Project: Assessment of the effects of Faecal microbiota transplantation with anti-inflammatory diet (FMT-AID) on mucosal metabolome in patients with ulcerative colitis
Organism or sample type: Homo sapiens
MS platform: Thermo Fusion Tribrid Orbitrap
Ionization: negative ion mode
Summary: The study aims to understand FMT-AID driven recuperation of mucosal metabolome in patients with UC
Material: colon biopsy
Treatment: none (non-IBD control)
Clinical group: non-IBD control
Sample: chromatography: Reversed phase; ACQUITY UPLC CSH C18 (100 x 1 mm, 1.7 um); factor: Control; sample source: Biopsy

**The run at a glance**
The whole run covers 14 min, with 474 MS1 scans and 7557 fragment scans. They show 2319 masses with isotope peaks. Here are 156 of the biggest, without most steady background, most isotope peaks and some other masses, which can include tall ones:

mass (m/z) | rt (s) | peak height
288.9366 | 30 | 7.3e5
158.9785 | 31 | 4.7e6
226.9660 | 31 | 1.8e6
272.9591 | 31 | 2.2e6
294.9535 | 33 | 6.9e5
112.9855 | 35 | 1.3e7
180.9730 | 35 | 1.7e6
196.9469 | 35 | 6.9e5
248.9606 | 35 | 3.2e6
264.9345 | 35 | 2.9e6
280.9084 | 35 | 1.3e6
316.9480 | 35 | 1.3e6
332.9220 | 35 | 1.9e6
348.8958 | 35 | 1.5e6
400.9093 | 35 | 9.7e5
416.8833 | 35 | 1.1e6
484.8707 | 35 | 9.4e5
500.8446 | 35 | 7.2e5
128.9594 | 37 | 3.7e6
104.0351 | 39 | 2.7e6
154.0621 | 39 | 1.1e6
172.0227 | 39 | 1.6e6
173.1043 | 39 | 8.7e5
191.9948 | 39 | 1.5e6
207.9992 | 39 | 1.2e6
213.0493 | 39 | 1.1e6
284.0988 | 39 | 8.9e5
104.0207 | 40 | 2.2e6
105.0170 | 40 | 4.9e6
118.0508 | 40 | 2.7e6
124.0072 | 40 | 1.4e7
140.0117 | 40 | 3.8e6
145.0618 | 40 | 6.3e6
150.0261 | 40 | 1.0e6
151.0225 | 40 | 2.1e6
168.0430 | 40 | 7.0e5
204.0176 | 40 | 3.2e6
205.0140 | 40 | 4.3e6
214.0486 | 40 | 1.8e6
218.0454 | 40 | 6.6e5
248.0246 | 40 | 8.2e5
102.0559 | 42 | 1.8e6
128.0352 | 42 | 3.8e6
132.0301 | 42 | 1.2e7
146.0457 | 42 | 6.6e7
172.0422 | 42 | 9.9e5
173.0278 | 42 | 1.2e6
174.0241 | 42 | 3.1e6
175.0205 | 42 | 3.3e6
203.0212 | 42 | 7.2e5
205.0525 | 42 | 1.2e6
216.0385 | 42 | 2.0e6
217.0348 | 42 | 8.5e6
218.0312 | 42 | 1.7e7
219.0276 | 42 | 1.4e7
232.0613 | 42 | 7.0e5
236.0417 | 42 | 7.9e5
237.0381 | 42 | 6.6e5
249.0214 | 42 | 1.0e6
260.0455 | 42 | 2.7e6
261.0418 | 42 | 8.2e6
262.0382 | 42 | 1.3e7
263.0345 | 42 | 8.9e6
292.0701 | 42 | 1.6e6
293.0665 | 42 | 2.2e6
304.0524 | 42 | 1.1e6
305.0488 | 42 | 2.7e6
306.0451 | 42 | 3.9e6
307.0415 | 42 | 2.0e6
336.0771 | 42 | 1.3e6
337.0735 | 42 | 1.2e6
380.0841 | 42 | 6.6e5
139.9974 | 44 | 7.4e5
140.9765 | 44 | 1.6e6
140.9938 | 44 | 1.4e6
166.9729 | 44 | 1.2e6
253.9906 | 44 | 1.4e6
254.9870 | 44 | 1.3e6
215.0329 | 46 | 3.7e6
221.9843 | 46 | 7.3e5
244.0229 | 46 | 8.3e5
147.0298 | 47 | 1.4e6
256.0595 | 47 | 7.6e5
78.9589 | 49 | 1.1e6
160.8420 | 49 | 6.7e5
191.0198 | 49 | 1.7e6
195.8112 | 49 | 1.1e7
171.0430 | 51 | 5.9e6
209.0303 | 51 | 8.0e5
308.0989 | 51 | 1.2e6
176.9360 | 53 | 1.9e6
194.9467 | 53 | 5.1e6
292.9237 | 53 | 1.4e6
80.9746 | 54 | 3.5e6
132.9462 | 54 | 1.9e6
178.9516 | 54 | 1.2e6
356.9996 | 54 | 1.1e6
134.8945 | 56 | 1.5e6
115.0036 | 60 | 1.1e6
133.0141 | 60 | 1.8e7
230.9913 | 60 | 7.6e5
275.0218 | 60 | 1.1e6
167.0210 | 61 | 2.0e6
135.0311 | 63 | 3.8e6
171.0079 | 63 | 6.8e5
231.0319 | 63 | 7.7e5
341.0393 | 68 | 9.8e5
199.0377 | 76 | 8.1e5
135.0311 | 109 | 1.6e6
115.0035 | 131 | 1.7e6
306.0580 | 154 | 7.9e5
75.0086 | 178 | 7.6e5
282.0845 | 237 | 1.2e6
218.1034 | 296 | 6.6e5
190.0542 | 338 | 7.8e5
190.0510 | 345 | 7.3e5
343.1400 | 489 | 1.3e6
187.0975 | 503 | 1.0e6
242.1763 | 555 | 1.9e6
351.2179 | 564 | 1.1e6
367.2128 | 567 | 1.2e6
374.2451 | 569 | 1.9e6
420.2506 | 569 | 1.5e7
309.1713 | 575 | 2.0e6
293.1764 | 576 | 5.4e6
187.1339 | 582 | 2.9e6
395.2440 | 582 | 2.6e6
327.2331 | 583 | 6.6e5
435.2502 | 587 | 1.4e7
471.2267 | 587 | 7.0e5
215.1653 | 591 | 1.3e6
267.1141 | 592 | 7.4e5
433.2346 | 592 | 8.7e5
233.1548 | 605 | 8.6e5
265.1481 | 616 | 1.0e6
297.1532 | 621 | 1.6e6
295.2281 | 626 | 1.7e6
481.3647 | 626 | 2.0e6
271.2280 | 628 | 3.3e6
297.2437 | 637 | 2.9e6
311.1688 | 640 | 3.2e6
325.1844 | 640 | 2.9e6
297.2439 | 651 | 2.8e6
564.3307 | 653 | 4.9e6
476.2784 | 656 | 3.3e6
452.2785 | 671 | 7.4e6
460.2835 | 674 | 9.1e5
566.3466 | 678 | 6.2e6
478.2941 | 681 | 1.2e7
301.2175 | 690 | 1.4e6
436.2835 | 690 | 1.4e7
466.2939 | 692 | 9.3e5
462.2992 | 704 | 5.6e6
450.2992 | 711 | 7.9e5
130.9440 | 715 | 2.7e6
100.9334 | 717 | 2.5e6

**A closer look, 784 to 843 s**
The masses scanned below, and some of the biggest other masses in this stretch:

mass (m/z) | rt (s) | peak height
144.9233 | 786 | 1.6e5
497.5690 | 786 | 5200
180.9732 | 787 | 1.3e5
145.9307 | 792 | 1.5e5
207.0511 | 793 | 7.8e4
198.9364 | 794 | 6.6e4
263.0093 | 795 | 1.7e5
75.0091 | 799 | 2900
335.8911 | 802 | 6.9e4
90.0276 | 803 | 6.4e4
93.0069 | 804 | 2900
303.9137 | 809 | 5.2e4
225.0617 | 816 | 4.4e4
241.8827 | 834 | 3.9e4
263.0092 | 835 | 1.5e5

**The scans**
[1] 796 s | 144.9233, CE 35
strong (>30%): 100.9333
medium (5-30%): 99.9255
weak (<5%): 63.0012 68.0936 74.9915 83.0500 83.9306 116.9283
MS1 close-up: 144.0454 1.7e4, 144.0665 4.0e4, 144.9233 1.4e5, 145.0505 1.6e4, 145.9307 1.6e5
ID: Reads as inorganic or metal-containing ion. (p = 0.80)

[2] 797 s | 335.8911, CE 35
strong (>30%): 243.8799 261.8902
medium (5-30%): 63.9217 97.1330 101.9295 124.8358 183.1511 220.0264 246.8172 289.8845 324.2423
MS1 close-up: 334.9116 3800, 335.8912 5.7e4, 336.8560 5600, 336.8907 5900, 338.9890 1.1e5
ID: Reads as inorganic or metal-containing ion. (p = 0.80)

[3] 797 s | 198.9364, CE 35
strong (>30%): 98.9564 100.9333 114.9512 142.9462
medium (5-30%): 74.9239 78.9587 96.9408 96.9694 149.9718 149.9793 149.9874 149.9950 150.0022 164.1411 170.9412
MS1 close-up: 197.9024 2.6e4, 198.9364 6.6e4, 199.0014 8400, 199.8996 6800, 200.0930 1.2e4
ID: Reads as inorganic or metal-containing ion. (p = 0.80)

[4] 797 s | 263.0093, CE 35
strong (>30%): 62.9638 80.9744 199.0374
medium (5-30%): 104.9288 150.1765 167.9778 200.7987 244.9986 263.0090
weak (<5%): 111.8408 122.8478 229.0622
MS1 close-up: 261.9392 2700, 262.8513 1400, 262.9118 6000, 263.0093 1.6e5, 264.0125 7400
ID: Tentative composition C5H13O8P2-. (p = 0.89).
Peak assignments: 80.9744 H2O3P- | 244.9986 C5H11O7P2- (loss of H2O) | 263.0090 precursor

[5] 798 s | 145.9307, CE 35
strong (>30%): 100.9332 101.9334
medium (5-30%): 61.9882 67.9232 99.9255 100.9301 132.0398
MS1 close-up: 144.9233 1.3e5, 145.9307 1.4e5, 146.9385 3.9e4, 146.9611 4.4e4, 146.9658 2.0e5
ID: Reads as inorganic or metal-containing ion. (p = 0.80)

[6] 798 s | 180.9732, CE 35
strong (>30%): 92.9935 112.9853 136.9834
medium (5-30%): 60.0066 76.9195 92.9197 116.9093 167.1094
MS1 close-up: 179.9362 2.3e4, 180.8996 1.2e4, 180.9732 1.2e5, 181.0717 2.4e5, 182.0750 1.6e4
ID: [M-H+HCOONa]- of C2HF3O2, probably Trifluoroacetic acid, O=C(O)C(F)(F)F. Another ion of the same compound would help confirm this. (p = 0.72) The spectrum may be mixed.
Peak assignments: 112.9853 C2F3O2- (loss of CHNaO2) | 136.9834 C2HF3NaO2- (loss of CO2)

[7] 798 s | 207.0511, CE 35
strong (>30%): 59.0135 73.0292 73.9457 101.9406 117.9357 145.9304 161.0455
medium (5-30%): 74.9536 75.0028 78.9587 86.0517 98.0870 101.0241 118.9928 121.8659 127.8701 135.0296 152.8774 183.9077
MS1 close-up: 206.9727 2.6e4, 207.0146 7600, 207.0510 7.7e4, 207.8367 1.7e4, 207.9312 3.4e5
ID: Composition C7H11O7-; not identified further. Much of the strong signal is not assigned to this ion.

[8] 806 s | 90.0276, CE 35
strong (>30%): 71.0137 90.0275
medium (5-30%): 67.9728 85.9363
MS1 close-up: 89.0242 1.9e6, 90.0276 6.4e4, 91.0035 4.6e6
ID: Tentative composition C3H5O3-. What was isolated is the M+1 isotope of that ion.

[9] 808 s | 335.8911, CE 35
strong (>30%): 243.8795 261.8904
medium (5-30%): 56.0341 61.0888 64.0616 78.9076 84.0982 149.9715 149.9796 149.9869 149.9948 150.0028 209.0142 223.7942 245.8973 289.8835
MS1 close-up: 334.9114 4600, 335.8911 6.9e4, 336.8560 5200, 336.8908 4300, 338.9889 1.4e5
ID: Reads as inorganic or metal-containing ion. (p = 0.80)

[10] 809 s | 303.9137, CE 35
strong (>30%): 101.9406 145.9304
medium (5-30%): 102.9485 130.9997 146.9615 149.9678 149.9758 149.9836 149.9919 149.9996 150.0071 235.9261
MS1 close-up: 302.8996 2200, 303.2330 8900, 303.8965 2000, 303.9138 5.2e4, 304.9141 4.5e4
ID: Reads as inorganic or metal-containing ion. (p = 0.80)

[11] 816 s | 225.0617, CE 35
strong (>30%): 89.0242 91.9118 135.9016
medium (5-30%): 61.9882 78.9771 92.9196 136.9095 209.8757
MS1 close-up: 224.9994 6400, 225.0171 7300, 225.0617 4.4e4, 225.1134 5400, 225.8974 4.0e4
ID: Tentative composition C7H13O8-. Much of the strong signal is not assigned to this ion.

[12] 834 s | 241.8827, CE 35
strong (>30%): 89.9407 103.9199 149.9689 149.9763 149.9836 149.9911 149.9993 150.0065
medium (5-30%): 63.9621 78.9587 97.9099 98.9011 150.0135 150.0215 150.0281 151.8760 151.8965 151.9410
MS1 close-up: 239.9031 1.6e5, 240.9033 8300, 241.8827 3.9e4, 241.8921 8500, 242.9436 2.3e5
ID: Reads as inorganic or metal-containing ion. (p = 0.80)

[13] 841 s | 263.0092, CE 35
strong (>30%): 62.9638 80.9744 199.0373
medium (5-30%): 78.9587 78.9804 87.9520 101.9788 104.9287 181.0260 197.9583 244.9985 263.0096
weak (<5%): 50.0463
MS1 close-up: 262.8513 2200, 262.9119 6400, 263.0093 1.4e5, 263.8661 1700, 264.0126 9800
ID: Tentative composition C5H13O8P2-. (p = 0.89).
Peak assignments: 78.9587 O3P- | 80.9744 H2O3P- | 181.0260 C5H10O5P- (loss of H3O3P) | 244.9985 C5H11O7P2- (loss of H2O) | 263.0096 precursor

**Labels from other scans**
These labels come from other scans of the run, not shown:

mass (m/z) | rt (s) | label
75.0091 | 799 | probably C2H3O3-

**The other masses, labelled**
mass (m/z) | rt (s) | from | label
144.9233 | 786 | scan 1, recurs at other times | probably an inorganic or metal-containing ion (perhaps background, or a peak's tail)
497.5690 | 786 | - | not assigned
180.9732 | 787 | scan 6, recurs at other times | likely Trifluoroacetic acid, C2HF3O2 [M-H+HCOONa]- (the spectrum may be mixed), usually a lab contaminant (perhaps background, or a peak's tail)
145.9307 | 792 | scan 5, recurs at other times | probably an inorganic or metal-containing ion (perhaps background, or a peak's tail)
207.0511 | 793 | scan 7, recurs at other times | probably C7H11O7- (the spectrum may be mixed) (perhaps background, or a peak's tail)
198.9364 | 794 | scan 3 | probably an inorganic or metal-containing ion
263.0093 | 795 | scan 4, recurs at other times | tentatively C5H13O8P2- (perhaps background, or a peak's tail)
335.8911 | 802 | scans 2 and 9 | probably an inorganic or metal-containing ion
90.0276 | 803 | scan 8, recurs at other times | perhaps an isotope peak of C3H5O3- (perhaps background, or a peak's tail)
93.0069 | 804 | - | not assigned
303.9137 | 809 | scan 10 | probably an inorganic or metal-containing ion
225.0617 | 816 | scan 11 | tentatively C7H13O8- (the spectrum may be mixed)
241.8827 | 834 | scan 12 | probably an inorganic or metal-containing ion
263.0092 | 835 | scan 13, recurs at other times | tentatively C5H13O8P2- (perhaps background, or a peak's tail)